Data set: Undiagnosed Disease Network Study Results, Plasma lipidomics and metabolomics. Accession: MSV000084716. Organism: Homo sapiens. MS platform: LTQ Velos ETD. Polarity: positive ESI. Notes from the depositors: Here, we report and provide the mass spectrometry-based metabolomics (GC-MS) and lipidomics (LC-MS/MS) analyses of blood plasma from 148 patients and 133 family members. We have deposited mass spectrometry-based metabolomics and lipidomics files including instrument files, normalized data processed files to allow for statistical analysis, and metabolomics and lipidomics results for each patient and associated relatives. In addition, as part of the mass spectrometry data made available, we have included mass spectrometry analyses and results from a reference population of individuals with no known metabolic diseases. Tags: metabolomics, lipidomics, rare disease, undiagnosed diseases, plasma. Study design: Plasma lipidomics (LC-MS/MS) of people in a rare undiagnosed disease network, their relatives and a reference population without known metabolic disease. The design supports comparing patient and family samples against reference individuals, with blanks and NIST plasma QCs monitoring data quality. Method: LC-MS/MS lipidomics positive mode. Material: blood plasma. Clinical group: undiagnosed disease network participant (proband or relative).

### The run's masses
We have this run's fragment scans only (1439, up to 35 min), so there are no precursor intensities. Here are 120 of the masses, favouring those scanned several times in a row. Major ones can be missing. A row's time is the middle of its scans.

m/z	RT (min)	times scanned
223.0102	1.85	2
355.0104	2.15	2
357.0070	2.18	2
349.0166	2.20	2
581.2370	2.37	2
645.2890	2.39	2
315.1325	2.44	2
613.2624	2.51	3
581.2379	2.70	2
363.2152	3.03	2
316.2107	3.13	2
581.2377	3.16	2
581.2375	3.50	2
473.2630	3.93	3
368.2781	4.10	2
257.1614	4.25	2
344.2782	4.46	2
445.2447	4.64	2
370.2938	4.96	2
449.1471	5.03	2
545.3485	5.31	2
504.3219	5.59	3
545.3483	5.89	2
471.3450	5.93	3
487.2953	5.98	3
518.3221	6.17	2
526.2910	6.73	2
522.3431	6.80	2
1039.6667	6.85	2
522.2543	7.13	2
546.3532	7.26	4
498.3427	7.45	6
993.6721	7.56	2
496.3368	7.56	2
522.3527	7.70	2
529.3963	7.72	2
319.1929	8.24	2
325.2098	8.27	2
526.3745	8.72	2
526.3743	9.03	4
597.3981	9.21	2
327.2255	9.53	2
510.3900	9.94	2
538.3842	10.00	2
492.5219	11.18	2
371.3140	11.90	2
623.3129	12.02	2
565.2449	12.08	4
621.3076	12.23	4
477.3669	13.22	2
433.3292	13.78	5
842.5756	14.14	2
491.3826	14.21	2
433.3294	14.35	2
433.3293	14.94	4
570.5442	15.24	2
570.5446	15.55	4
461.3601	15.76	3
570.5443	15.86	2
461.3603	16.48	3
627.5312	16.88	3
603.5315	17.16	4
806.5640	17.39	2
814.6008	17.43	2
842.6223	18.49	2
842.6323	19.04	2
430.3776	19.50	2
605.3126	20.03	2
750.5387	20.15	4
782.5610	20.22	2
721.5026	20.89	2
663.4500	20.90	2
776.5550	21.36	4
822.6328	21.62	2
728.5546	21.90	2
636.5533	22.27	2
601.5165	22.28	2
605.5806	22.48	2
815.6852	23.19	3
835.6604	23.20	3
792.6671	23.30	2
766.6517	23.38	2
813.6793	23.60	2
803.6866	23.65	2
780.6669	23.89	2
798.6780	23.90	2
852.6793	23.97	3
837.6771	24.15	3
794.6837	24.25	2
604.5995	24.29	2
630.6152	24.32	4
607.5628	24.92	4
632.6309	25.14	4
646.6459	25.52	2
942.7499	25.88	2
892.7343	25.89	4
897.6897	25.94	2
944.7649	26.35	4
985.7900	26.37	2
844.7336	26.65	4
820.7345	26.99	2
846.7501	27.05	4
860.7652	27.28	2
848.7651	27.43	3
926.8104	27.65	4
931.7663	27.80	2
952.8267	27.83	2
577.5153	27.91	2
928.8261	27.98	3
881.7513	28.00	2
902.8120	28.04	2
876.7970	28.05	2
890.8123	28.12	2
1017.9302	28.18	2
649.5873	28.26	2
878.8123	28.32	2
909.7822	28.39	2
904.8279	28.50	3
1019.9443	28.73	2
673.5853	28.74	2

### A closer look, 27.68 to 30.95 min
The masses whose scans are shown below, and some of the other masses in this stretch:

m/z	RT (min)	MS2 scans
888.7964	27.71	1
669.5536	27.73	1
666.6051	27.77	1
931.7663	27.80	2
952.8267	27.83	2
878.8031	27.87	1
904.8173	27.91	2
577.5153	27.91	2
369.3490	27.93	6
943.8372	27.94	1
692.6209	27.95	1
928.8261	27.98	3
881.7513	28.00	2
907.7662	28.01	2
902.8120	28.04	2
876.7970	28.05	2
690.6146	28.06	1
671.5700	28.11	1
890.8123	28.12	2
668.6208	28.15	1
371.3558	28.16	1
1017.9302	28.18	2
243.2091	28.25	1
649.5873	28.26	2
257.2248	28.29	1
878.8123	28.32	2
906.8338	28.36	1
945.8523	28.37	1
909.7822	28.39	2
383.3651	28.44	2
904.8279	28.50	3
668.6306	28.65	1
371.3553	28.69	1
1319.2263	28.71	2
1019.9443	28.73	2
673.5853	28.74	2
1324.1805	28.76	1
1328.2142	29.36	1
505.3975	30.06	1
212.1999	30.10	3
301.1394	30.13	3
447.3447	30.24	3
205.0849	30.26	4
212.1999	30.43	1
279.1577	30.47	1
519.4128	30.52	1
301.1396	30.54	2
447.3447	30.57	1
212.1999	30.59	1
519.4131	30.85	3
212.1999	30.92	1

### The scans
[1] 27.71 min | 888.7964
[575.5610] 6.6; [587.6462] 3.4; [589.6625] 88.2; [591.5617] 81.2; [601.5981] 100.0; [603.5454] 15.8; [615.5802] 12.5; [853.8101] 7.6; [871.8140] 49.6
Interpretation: Best ion formula, uncertain: C56H106NO6+.

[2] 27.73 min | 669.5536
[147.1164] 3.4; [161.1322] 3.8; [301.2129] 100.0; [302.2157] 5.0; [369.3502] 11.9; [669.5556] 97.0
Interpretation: A weak lead: CE 18:3, C45H74O2, [M+Na]+.
Annotated peaks:
- 669.5556: C45H74NaO2+ precursor
- 369.3502: C27H45+
- 301.2129: C18H30NaO2+

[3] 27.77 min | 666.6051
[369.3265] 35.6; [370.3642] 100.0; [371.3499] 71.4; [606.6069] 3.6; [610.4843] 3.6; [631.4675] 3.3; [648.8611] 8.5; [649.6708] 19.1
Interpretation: Best ion formula, uncertain: C45H78NO2+. What was isolated is the M+2 isotope of that ion.

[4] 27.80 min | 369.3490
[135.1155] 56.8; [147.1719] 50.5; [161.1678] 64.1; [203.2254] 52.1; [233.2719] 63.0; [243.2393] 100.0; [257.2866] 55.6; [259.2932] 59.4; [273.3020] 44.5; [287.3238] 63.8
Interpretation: Ion formula C27H45+; adduct and structure open. A better scan would help confirm this. Much of the strong signal is not assigned to this ion.

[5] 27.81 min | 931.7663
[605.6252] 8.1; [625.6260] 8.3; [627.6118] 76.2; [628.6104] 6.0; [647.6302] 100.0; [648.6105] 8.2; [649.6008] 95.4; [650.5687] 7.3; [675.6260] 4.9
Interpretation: Ion formula C59H104NaO6+; adduct and structure open. A better scan would help confirm this.

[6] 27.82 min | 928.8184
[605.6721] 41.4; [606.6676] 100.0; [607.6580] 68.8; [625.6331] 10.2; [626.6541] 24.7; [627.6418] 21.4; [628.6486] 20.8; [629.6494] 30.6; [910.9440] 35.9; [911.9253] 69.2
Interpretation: Best ion formula, uncertain: C59H108NO6+. What was isolated is the M+2 isotope of that ion.

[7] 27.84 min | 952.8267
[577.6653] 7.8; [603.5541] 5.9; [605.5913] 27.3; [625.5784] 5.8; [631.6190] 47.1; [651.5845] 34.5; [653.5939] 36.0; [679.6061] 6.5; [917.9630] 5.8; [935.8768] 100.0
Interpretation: Best ion formula, uncertain: C61H110NO6+.

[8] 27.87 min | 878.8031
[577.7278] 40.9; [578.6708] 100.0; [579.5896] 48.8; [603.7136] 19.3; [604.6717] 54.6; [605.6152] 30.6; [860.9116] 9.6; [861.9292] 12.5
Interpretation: Best ion formula, uncertain: C55H106NO6+. What was isolated is the M+2 isotope of that ion.

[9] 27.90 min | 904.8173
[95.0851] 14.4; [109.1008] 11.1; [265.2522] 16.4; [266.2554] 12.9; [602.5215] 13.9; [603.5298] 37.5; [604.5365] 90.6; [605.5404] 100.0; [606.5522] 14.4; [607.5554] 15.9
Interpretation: Ion formula C57H108NO6+; adduct and structure open. What was isolated is the M+2 isotope of that ion.

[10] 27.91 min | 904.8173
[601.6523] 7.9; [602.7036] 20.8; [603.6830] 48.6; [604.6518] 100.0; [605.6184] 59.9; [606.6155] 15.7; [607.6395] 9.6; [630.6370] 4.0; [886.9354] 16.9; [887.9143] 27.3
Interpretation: Best ion formula, uncertain: C57H108NO6+.

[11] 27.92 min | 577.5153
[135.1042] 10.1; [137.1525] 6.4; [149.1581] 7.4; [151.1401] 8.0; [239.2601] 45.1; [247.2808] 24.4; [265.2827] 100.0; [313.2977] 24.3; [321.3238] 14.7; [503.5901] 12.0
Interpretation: Ion formula C37H69O4+; adduct and structure open. A better scan would help confirm this. Much of the strong signal is not assigned to this ion.

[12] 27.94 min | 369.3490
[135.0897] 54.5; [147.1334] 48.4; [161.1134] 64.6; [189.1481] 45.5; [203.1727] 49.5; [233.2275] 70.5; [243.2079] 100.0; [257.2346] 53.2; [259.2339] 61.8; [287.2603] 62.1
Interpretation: Best ion formula, uncertain: C27H45+. A better scan would help confirm this. Much of the strong signal is not assigned to this ion.

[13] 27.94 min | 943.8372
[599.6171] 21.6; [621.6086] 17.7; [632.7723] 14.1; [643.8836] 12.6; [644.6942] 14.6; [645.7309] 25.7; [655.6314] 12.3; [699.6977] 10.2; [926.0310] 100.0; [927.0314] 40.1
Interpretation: Best ion formula, uncertain: C59H111N2O6+. This ion alone may not settle the call.

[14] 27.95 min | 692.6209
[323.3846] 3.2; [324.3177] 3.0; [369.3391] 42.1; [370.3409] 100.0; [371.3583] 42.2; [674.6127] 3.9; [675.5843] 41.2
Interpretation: Best ion formula, uncertain: C47H80NO2+. What was isolated is the M+2 isotope of that ion.

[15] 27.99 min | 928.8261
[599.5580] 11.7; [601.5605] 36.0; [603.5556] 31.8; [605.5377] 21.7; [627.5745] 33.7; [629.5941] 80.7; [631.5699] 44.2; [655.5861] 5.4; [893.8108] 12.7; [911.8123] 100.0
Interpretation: Ion formula C59H110NO6+; adduct and structure open. Class: Glycerolipids.
Annotated peaks:
- 655.5861: C40H79O6+
- 605.5377: C38H71NO4+•
- 603.5556: C36H75O6+
- 599.5580: C37H75O5+

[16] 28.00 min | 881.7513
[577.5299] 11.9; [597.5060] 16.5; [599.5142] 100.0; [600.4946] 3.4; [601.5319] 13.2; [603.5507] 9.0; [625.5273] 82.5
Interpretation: Ion formula C55H102NaO6+; adduct and structure open. A better scan would help confirm this. Much of the strong signal is not assigned to this ion.

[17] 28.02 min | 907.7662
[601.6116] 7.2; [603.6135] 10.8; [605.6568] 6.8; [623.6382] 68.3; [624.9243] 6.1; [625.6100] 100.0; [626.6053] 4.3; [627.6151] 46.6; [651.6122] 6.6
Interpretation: Ion formula C57H104NaO6+; adduct and structure open. A better scan would help confirm this.

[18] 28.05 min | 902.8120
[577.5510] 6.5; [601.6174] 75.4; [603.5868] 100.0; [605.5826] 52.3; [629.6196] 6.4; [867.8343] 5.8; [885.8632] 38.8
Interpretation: Ion formula C57H108NO6+; adduct and structure open. A better scan would help confirm this.

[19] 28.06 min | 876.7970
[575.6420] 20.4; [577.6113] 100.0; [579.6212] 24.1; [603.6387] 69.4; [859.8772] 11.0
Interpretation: Best ion formula, uncertain: C55H106NO6+.

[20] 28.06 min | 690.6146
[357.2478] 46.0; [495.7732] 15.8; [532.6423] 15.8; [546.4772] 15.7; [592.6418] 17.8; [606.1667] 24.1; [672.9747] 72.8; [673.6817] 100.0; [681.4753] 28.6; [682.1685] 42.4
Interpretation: Best ion formula, uncertain: C47H80NO2+. A better scan would help confirm this.

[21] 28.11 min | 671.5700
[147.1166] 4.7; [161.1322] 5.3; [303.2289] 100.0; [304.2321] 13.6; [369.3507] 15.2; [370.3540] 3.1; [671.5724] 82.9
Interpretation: A weak lead: CE 18:2, C45H76O2, [M+Na]+.
Annotated peaks:
- 671.5724: C45H76NaO2+ precursor
- 369.3507: C27H45+
- 303.2289: C18H32NaO2+
- 161.1322: C12H17+
- 147.1166: C11H15+

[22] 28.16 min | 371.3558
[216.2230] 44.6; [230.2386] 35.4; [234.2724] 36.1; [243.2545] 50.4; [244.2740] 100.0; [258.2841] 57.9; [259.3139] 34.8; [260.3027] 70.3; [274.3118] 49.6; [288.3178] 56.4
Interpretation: Best ion formula, uncertain: C27H45+. What was isolated is the M+2 isotope of that ion.

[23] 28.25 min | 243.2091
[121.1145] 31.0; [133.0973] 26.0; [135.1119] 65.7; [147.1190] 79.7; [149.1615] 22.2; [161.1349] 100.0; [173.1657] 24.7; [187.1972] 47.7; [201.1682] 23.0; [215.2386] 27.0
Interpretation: Ion formula C18H27+; adduct and structure open. A better scan would help confirm this. Much of the strong signal is not assigned to this ion.

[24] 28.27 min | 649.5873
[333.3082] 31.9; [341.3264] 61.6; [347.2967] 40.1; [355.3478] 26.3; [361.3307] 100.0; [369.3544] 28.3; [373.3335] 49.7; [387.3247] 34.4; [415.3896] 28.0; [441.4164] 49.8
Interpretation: Best ion formula, uncertain: C45H77O2+. A better scan would help confirm this. Much of the strong signal is not assigned to this ion.

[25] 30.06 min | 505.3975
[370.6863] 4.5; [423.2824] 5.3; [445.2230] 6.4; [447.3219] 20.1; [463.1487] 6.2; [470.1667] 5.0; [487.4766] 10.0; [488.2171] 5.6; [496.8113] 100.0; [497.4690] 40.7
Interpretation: Best ion formula, uncertain: C30H53N2O4+. A better scan would help confirm this. Much of the strong signal is not assigned to this ion.

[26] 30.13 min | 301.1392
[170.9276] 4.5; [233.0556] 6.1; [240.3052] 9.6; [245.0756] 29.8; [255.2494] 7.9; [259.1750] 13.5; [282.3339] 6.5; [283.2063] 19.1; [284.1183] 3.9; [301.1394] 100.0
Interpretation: Best ion formula, uncertain: C16H22NaO4+. A better scan would help confirm this.

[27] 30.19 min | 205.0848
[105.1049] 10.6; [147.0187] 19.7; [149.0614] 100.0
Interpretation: Best ion formula, uncertain: C12H13O3+. A better scan would help confirm this. Much of the strong signal is not assigned to this ion.

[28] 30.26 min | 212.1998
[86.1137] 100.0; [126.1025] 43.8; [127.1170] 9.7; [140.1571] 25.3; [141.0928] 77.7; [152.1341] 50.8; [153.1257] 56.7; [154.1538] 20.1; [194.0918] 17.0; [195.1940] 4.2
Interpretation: Best ion formula, uncertain: C13H26NO+. Much of the strong signal is not assigned to this ion.

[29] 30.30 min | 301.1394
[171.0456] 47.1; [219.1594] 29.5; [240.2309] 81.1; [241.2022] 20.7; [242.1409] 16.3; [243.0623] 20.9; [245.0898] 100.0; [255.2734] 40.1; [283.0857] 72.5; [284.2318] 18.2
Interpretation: Best ion formula, uncertain: C16H22NaO4+. A better scan would help confirm this.

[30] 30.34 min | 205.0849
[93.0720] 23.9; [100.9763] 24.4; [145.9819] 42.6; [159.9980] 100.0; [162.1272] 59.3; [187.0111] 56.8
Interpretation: Best ion formula, uncertain: C12H13O3+. A better scan would help confirm this.

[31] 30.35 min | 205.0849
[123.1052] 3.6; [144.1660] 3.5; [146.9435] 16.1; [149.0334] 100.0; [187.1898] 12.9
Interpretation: Best ion formula, uncertain: C12H13O3+. Much of the strong signal is not assigned to this ion.

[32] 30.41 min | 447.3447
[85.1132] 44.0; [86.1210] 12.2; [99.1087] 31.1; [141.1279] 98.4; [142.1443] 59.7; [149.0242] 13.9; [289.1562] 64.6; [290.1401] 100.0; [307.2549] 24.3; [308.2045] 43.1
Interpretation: Best ion formula, uncertain: C28H47O4+. A better scan would help confirm this. Much of the strong signal is not assigned to this ion.

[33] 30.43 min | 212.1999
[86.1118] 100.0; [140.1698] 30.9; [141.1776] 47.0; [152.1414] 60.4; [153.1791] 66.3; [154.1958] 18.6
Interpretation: Best ion formula, uncertain: C13H26NO+. A better scan would help confirm this. Much of the strong signal is not assigned to this ion.

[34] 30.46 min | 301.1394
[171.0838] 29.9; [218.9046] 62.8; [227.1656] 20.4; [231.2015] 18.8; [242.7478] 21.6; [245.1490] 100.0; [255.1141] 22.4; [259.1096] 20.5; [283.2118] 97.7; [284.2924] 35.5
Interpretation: Best ion formula, uncertain: C16H22NaO4+. A better scan would help confirm this.

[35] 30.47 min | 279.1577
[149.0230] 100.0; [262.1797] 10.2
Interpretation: Ion C16H23O4+, likely [M+H]+ of C16H22O4; structure open. Class: Benzene and substituted derivatives.
Annotated peaks:
- 149.0230: C8H5O3+

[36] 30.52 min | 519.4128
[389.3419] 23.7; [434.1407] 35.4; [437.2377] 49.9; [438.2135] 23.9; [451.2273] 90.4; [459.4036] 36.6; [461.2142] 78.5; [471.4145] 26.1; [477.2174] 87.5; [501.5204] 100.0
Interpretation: Best ion formula, uncertain: C31H55N2O4+. This ion alone may not settle the call. Much of the strong signal is not assigned to this ion.

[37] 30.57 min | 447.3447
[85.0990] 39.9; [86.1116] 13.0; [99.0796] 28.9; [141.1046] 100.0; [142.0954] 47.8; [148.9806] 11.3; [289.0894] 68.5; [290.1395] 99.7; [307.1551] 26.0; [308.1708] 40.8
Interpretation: Best ion formula, uncertain: C28H47O4+. Much of the strong signal is not assigned to this ion.

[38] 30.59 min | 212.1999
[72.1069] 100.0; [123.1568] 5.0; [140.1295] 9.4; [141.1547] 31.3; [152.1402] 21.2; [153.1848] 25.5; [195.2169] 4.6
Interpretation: Best ion formula, uncertain: C13H26NO+. Much of the strong signal is not assigned to this ion.

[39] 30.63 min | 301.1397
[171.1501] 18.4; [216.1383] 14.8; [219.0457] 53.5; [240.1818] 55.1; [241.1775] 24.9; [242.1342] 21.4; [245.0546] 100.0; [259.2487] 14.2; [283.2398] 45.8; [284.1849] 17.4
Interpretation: Best ion formula, uncertain: C16H22NaO4+. A better scan would help confirm this. Much of the strong signal is not assigned to this ion.

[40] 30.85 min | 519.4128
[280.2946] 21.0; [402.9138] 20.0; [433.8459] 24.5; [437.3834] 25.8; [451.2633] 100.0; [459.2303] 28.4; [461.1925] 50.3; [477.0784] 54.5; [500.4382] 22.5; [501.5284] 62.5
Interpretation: Best ion formula, uncertain: C31H55N2O4+. This ion alone may not settle the call. Much of the strong signal is not assigned to this ion.

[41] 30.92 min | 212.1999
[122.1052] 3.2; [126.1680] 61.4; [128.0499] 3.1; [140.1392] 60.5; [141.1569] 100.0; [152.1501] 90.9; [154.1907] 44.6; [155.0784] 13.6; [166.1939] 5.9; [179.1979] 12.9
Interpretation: Best ion formula, uncertain: C13H26NO+. Much of the strong signal is not assigned to this ion.

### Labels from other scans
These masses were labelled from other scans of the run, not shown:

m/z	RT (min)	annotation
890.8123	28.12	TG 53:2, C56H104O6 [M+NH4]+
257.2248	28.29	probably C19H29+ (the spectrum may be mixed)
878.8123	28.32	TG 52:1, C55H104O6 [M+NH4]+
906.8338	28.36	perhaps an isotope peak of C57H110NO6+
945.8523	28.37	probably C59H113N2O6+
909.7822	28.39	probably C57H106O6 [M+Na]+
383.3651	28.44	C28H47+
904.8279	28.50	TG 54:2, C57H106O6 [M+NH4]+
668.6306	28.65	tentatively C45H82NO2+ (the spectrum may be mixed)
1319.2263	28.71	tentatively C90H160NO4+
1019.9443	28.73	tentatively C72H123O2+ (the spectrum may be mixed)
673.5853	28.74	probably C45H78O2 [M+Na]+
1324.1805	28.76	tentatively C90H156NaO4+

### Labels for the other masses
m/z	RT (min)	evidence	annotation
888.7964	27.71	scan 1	tentatively C56H106NO6+
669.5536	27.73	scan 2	tentatively CE 18:3, C45H74O2 [M+Na]+
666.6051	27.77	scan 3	perhaps an isotope peak of C45H78NO2+
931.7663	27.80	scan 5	probably C59H104NaO6+
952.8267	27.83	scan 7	tentatively C61H110NO6+
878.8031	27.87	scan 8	perhaps an isotope peak of C55H106NO6+
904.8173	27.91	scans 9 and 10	perhaps an isotope peak of C57H108NO6+
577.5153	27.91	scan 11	probably C37H69O4+ (the spectrum may be mixed)
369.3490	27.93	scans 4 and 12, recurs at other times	probably C27H45+ (the spectrum may be mixed) (perhaps background, or a peak's tail)
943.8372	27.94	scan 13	tentatively C59H111N2O6+
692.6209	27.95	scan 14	perhaps an isotope peak of C47H80NO2+
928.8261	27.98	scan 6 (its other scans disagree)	perhaps an isotope peak of C59H108NO6+
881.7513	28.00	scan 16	probably C55H102NaO6+ (the spectrum may be mixed)
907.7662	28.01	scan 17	probably C57H104NaO6+
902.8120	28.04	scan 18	probably C57H108NO6+
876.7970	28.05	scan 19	tentatively C55H106NO6+
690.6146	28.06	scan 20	tentatively C47H80NO2+
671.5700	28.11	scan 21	tentatively CE 18:2, C45H76O2 [M+Na]+
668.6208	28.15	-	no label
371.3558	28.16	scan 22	perhaps an isotope peak of C27H45+
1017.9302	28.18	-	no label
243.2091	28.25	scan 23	probably C18H27+ (the spectrum may be mixed)
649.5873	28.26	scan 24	tentatively C45H77O2+ (the spectrum may be mixed)
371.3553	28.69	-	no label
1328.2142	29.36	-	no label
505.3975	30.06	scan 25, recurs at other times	tentatively C30H53N2O4+ (the spectrum may be mixed) (perhaps background, or a peak's tail)
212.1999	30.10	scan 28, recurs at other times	tentatively C13H26NO+ (the spectrum may be mixed) (perhaps background, or a peak's tail)
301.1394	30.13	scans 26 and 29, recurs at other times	tentatively C16H22NaO4+ (perhaps background, or a peak's tail)
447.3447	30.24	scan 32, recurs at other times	tentatively C28H47O4+ (the spectrum may be mixed) (perhaps background, or a peak's tail)
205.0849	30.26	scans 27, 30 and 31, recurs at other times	tentatively C12H13O3+ (the spectrum may be mixed) (perhaps background, or a peak's tail)
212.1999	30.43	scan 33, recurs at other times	tentatively C13H26NO+ (the spectrum may be mixed) (perhaps background, or a peak's tail)
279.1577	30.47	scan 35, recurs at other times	probably C16H22O4 [M+H]+ (perhaps background, or a peak's tail)
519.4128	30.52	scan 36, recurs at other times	tentatively C31H55N2O4+ (the spectrum may be mixed) (perhaps background, or a peak's tail)
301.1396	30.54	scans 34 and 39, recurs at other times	tentatively C16H22NaO4+ (perhaps background, or a peak's tail)
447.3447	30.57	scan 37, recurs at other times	tentatively C28H47O4+ (the spectrum may be mixed) (perhaps background, or a peak's tail)
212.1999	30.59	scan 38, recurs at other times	tentatively C13H26NO+ (the spectrum may be mixed) (perhaps background, or a peak's tail)
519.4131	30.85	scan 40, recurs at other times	tentatively C31H55N2O4+ (the spectrum may be mixed) (perhaps background, or a peak's tail)
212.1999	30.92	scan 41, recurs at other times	tentatively C13H26NO+ (the spectrum may be mixed) (perhaps background, or a peak's tail)